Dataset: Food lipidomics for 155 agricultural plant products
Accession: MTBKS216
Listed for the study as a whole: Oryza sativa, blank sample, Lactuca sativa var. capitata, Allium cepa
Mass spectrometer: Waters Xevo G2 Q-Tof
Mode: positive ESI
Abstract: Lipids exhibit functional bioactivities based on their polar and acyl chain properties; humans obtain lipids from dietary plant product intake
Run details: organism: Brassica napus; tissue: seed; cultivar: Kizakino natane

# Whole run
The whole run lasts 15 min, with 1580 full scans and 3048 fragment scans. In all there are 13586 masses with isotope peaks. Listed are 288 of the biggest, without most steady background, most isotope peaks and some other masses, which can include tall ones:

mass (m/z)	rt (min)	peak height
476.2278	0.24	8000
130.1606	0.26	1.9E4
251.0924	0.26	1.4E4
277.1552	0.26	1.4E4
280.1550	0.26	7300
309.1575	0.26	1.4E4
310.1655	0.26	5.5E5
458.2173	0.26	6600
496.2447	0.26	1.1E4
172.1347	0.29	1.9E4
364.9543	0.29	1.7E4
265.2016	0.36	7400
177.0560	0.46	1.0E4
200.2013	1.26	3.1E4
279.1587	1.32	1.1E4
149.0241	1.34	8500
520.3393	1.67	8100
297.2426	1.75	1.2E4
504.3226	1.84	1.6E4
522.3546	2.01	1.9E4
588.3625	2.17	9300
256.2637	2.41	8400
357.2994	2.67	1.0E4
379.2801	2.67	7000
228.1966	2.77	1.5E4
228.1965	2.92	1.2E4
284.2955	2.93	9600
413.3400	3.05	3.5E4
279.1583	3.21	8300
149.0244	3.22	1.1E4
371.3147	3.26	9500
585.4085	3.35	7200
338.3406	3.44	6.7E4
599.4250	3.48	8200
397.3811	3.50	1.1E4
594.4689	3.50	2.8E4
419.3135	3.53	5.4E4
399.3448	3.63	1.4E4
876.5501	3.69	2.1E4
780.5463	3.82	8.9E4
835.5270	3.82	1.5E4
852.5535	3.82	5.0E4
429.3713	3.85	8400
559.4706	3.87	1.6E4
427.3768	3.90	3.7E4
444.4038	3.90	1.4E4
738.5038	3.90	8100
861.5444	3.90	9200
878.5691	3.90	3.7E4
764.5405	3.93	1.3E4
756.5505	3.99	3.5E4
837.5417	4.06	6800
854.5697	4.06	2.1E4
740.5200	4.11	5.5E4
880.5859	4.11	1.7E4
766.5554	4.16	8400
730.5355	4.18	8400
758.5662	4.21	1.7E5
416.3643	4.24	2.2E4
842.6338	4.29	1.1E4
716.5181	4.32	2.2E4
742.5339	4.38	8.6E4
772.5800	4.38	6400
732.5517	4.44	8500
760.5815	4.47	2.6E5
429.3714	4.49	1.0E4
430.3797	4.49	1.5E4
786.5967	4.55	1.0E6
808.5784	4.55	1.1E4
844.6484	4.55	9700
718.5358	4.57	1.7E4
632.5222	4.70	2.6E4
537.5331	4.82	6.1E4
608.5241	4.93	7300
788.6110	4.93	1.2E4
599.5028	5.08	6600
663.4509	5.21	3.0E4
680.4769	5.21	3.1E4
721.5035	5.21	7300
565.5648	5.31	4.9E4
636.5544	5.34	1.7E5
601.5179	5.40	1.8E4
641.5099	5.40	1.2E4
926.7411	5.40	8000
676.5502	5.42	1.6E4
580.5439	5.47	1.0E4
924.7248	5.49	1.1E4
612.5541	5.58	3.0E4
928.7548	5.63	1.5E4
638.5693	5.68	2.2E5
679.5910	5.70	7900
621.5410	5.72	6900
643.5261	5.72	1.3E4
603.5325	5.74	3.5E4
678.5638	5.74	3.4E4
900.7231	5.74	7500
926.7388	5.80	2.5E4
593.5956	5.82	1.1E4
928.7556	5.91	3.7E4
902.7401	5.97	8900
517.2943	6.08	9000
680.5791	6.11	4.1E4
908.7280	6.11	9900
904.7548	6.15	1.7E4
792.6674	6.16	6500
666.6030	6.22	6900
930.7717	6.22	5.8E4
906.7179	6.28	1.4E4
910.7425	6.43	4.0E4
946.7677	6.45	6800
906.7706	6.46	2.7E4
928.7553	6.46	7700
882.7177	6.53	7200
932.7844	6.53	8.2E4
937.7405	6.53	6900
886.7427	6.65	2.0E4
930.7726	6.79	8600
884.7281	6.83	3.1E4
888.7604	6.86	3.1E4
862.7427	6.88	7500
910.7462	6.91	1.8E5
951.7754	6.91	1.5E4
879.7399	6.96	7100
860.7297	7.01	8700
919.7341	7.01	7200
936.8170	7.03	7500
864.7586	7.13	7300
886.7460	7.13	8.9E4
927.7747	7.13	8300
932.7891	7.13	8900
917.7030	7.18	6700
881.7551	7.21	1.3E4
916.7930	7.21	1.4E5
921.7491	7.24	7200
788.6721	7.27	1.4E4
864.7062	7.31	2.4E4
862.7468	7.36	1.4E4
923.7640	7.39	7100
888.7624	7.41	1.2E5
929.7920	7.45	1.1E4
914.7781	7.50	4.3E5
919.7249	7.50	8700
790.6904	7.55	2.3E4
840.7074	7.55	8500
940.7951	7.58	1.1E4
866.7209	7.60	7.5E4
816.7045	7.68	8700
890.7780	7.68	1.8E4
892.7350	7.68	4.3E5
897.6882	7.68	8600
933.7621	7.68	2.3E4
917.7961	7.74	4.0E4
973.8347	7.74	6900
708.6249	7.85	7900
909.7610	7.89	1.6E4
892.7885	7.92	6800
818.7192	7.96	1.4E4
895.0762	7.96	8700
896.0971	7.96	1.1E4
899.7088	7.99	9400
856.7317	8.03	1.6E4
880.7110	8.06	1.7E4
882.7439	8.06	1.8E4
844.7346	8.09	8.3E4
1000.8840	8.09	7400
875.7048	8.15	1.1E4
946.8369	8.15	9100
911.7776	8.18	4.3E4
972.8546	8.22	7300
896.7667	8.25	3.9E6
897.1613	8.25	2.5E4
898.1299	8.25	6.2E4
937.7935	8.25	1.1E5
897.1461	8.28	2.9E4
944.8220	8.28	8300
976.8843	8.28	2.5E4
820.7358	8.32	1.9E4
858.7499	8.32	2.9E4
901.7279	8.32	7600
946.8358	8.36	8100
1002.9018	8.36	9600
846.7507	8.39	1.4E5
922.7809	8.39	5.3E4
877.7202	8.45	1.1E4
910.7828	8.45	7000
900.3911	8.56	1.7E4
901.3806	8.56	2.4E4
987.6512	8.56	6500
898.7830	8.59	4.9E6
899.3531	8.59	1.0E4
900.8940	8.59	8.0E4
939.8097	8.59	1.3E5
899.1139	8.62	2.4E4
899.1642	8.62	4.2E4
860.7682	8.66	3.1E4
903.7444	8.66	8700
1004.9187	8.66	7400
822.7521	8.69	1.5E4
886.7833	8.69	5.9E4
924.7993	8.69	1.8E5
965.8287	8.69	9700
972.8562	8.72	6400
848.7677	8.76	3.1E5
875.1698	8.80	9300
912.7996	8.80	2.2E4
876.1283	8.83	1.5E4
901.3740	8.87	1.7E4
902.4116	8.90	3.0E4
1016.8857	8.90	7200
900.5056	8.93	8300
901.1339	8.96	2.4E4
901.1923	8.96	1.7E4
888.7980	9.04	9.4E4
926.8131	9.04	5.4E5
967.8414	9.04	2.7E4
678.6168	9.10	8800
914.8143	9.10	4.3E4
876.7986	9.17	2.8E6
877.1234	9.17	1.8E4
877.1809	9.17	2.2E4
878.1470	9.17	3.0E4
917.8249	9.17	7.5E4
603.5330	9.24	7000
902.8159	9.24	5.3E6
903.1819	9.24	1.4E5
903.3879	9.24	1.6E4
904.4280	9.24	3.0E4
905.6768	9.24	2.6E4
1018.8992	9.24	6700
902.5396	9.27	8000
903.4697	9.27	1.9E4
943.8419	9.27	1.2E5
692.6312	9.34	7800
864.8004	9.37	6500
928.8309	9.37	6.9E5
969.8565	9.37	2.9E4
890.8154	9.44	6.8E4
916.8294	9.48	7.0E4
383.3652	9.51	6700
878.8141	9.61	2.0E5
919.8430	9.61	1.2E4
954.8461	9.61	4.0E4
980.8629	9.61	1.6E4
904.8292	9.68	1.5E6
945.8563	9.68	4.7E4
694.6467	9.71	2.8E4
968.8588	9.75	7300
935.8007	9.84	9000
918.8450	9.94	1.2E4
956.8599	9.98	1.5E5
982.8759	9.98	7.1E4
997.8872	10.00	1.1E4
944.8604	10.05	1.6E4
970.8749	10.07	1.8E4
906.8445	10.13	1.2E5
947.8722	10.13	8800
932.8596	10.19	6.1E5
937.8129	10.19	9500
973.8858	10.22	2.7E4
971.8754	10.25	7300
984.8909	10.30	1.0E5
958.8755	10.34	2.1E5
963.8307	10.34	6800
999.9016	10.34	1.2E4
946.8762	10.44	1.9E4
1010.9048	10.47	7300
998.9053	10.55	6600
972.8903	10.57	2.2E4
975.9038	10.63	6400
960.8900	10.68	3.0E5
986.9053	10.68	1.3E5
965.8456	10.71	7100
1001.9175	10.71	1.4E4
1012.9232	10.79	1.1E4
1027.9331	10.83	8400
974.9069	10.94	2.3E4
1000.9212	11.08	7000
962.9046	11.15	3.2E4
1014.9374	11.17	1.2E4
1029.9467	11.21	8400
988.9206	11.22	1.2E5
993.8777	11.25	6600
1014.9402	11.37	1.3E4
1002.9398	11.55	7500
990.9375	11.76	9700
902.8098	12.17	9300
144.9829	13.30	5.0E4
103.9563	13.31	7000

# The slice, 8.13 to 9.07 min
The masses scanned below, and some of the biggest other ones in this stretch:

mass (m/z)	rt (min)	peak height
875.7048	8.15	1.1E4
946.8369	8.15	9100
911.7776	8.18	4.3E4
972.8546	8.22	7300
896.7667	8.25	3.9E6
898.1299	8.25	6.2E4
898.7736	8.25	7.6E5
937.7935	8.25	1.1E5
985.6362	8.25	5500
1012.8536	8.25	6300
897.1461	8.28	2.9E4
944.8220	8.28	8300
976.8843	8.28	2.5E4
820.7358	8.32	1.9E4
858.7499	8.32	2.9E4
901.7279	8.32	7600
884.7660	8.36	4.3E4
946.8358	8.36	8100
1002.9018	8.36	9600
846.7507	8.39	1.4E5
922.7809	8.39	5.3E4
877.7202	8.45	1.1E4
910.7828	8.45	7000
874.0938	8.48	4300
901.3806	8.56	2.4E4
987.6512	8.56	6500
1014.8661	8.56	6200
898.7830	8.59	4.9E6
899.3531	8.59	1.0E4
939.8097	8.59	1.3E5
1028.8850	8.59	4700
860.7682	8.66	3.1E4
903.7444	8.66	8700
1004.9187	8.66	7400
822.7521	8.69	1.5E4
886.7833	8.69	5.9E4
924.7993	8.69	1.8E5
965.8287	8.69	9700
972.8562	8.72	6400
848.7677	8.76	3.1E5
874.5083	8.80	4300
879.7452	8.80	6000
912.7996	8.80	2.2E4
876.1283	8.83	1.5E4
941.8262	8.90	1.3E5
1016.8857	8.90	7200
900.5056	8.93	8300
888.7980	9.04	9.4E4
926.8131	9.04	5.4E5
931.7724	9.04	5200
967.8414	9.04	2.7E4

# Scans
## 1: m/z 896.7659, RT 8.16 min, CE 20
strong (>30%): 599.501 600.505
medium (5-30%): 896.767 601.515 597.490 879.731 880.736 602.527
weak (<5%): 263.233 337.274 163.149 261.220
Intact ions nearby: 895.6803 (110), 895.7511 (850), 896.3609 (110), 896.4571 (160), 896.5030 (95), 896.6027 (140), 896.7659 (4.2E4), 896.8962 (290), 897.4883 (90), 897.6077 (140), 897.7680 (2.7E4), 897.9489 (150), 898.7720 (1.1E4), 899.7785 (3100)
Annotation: [M+NH4]+ of TG 54:6, C57H98O6 (rule-based lipid annotation).

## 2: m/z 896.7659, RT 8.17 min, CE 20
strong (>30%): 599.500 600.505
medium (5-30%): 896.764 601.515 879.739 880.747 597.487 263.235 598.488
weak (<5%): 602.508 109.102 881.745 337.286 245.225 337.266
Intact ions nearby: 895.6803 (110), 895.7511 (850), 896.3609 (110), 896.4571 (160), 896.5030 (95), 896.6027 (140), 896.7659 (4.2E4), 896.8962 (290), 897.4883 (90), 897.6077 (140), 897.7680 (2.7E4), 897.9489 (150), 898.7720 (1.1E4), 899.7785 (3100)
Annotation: triacylglycerol; TG 54:6; C57H98O6; [M+NH4]+.

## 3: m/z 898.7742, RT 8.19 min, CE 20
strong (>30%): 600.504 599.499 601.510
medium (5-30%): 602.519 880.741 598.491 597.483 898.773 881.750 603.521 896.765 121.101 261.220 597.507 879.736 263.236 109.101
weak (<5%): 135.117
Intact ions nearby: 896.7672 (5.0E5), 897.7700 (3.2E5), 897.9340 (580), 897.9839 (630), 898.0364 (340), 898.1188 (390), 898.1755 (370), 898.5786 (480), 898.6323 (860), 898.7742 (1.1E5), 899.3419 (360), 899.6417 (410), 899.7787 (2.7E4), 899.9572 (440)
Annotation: Composition C57H102NO6+; not identified further. What was isolated is the M+2 isotope of that ion.

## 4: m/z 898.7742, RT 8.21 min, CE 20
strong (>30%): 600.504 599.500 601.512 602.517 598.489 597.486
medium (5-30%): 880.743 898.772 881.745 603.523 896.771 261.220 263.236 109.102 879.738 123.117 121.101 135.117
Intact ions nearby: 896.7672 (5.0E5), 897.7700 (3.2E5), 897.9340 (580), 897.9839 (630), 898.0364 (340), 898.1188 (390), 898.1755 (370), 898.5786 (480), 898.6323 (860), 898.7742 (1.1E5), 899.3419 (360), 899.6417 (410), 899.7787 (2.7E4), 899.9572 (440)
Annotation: Composition C57H102NO6+; not identified further. What was isolated is the M+2 isotope of that ion.

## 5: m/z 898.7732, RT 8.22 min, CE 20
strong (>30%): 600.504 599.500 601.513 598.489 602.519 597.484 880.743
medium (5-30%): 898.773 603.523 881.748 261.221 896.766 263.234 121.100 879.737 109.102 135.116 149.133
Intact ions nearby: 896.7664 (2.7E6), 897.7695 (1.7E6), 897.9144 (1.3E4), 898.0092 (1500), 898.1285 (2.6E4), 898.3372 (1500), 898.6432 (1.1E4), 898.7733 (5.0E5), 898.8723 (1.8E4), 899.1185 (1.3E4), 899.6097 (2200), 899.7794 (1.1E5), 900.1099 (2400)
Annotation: Composition C57H102NO6+; not identified further. What was isolated is the M+2 isotope of that ion.

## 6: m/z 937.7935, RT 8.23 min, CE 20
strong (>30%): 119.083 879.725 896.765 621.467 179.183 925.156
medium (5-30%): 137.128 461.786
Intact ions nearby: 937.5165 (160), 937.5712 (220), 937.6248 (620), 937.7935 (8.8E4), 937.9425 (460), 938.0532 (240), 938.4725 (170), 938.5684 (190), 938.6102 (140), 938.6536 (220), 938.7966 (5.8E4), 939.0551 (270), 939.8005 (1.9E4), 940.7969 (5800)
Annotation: Composition C59H105N2O6+; not identified further. This ion alone may not settle the call.

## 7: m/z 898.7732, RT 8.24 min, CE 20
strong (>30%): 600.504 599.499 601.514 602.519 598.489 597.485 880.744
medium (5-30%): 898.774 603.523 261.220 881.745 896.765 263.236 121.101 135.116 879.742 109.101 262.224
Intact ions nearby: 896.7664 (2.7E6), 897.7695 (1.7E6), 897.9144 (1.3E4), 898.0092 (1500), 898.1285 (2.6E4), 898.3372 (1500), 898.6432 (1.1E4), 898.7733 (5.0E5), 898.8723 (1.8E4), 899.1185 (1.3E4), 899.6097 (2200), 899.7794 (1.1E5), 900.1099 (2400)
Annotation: Composition C57H102NO6+; not identified further. What was isolated is the M+2 isotope of that ion.

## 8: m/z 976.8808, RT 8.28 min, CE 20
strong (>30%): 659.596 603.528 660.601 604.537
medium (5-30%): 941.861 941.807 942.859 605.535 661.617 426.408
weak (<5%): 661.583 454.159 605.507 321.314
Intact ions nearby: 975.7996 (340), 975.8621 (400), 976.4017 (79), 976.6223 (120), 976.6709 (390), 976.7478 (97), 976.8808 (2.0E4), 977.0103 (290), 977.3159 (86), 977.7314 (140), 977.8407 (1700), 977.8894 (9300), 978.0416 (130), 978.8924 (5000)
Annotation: [M+NH4]+ of C61H114O7. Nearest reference: TG 58:2;O; the fit is partial.

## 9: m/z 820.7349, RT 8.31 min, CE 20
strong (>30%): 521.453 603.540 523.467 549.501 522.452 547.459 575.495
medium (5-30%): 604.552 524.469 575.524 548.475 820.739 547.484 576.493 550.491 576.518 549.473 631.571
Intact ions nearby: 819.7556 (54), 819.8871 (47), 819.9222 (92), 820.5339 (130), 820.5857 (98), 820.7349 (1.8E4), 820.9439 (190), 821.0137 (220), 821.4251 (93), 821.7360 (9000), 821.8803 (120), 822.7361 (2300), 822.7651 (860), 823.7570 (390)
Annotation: Composition C51H98NO6+; not identified further. Confidence 0.94.

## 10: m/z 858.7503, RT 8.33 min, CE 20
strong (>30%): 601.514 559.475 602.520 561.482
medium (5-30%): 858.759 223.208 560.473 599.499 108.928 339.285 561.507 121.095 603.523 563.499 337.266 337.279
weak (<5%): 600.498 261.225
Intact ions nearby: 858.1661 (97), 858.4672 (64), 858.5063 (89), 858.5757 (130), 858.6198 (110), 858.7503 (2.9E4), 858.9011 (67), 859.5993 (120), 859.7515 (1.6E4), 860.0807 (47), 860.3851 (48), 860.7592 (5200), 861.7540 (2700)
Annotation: Level 3: TG 51:4 | C54H96O6 | [M+NH4]+.

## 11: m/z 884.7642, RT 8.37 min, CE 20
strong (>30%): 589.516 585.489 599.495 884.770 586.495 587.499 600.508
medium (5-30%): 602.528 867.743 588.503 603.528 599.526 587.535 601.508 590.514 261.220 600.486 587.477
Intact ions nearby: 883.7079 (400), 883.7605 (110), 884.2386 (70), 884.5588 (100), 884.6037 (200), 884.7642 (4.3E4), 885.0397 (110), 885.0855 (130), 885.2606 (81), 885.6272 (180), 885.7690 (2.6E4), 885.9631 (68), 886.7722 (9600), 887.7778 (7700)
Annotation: Ion C56H102NO6+, likely [M+NH4]+ of C56H98O6; structure open. Confidence 0.90.

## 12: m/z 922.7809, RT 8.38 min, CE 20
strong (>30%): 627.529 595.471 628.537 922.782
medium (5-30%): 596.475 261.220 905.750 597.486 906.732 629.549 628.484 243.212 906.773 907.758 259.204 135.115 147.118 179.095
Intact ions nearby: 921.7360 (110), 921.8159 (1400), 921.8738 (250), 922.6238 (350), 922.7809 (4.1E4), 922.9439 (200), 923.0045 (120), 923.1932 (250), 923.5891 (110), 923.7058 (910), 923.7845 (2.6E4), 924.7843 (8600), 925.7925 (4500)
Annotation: [M+NH4]+ of TG 56:7, C59H100O6 (rule-based lipid annotation).

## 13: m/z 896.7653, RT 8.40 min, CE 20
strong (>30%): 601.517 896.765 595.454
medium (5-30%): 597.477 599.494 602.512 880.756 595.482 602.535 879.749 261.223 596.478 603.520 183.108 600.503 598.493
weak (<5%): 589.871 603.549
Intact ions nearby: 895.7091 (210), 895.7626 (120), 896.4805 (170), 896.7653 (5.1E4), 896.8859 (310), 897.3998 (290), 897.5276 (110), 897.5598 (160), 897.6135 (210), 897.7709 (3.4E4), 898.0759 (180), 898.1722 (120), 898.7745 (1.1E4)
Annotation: Composition C57H102NO6+; not identified further. Confidence 0.98.

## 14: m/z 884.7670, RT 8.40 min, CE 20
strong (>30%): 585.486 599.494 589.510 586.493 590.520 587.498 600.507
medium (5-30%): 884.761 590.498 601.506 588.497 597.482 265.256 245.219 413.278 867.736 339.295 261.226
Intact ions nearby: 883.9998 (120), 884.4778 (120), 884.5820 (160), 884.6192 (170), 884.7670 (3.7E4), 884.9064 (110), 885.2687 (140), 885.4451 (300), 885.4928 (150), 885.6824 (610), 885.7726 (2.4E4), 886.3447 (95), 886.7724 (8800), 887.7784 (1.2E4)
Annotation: Composition C56H102NO6+; not identified further. Confidence 0.97.

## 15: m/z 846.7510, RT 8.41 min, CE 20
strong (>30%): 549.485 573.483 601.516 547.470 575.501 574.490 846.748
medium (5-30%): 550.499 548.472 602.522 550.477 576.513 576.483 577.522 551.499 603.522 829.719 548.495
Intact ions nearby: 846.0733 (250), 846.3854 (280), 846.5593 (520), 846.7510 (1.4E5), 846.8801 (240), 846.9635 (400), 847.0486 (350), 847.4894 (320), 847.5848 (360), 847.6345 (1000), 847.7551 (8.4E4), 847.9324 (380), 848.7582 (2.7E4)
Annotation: [M+NH4]+ of TG 50:3, C53H96O6 (rule-based lipid annotation). Only the total of carbons and double bonds is known.

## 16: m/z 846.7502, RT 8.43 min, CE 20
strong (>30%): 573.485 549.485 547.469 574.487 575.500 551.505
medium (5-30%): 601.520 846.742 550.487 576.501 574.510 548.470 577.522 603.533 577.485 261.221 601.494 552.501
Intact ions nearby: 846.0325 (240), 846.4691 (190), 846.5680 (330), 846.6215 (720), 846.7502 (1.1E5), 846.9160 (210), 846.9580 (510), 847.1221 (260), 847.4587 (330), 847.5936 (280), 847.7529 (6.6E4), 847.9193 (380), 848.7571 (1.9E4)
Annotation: Composition C53H100NO6+; not identified further. Confidence 0.99. Likely class: Glycerolipids.

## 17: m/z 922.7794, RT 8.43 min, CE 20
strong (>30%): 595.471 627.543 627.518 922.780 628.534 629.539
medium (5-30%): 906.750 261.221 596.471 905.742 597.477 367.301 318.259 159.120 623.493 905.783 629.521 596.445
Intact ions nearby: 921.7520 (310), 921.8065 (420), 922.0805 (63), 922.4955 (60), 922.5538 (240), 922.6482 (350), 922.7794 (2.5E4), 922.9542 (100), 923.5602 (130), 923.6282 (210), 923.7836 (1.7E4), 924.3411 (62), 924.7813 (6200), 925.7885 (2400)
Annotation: Composition C59H104NO6+; not identified further. Confidence 0.96. Likely class: Glycerolipids.

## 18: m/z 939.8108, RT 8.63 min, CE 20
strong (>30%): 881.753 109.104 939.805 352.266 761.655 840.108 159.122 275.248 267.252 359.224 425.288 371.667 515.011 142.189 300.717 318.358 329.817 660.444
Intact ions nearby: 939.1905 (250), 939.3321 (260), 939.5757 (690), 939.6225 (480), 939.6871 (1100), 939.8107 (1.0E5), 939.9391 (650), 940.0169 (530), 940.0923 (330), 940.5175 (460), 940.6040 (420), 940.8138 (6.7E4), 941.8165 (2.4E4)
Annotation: Composition C59H107N2O6+; not identified further. This ion alone may not settle the call.

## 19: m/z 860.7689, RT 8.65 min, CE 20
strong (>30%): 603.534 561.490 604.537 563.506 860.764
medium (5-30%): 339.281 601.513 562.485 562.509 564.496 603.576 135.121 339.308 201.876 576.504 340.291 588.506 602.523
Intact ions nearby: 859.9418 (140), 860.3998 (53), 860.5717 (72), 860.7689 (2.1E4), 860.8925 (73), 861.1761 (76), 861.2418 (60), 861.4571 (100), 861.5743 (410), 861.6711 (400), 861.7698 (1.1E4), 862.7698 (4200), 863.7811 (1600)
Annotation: Composition C54H102NO6+; not identified further. This scan alone may not settle the call. Confidence 0.93.

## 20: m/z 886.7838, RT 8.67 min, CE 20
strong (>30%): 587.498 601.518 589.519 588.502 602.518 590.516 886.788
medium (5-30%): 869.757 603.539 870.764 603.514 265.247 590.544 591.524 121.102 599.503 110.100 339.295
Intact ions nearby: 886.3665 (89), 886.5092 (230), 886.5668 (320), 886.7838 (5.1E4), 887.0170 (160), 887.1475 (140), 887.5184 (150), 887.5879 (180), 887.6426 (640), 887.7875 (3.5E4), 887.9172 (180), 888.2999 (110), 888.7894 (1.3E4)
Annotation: Composition C56H104NO6+; not identified further. Confidence 1.00.

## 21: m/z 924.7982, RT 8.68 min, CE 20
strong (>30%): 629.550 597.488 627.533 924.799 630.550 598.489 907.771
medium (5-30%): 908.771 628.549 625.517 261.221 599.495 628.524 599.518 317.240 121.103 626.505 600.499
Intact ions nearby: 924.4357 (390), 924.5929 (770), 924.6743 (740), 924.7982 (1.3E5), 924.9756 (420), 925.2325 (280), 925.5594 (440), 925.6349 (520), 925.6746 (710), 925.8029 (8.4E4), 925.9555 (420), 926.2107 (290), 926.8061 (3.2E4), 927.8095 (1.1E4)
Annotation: Composition C59H106NO6+; not identified further. Confidence 1.00.

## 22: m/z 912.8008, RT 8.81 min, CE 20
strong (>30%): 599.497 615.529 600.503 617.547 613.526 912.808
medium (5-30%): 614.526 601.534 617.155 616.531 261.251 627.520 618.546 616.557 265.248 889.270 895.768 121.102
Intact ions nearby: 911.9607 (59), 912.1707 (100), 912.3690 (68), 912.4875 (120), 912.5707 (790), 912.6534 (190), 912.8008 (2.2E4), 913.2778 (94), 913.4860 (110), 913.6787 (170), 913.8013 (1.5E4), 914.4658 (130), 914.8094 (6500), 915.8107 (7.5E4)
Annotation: Ion formula probably C58H106NO6+. The call may need more than this one scan.

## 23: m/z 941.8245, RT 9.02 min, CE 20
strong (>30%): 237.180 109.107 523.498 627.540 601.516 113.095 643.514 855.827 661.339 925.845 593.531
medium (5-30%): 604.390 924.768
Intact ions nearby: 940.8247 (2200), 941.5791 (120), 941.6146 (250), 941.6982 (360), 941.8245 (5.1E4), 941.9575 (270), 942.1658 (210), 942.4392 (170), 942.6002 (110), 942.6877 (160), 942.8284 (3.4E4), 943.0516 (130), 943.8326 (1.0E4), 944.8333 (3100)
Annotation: Composition C59H109N2O6+; not identified further. This ion alone may not settle the call. Confidence 0.94.

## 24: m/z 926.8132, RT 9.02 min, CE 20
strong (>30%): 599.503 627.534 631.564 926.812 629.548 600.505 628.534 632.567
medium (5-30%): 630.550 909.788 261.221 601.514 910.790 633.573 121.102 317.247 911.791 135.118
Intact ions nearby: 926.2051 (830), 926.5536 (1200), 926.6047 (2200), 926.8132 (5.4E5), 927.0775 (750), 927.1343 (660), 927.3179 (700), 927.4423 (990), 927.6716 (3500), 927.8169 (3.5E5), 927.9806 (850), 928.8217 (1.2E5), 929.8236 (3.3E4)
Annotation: [M+NH4]+ of TG 56:5, C59H104O6 (rule-based lipid annotation). Only the total of carbons and double bonds is known.

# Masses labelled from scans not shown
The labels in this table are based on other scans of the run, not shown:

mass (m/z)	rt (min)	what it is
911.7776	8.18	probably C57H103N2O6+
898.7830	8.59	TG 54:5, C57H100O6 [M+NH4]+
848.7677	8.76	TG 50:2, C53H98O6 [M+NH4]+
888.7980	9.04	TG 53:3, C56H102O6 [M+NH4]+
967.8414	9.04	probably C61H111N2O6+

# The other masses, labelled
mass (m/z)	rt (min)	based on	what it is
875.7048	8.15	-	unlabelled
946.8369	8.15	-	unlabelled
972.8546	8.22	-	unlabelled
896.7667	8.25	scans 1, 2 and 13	TG 54:6, C57H98O6 [M+NH4]+
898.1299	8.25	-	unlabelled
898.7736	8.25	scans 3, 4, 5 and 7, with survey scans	probably an isotope peak of 896.7667
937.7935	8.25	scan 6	probably C59H105N2O6+
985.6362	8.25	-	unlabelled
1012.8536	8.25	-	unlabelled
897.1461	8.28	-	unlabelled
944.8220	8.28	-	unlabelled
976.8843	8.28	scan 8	tentatively TG 58:2;O or an isomer, C61H114O7 [M+NH4]+
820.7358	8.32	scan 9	C51H98NO6+
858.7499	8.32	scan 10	TG 51:4, C54H96O6 [M+NH4]+
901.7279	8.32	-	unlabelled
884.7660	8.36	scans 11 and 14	probably C56H98O6 [M+NH4]+
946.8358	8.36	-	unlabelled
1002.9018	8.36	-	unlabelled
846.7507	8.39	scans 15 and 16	TG 50:3, C53H96O6 [M+NH4]+
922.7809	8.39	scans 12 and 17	TG 56:7, C59H100O6 [M+NH4]+
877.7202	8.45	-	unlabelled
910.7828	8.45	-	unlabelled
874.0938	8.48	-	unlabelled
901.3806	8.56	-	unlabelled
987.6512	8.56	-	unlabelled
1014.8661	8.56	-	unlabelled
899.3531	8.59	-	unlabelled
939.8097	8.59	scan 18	probably C59H107N2O6+
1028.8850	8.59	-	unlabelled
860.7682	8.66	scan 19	probably C54H102NO6+
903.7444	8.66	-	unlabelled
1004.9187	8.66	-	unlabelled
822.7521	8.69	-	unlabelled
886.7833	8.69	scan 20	C56H104NO6+
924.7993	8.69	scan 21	C59H106NO6+
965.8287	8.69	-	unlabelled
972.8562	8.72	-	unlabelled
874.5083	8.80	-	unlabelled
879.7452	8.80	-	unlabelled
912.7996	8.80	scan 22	tentatively C58H106NO6+
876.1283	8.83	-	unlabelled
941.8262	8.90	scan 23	probably C59H109N2O6+
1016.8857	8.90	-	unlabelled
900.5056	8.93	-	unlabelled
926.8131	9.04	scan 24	TG 56:5, C59H104O6 [M+NH4]+
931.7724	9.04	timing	probably [M+Na]+ of the molecule that gives 926.8131 (TG 56:5)

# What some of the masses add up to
- At 9.04 min, 2 masses probably come from one molecule, TG 56:5 (C59H104O6): 926.8131 [M+NH4]+ and 931.7724 [M+Na]+.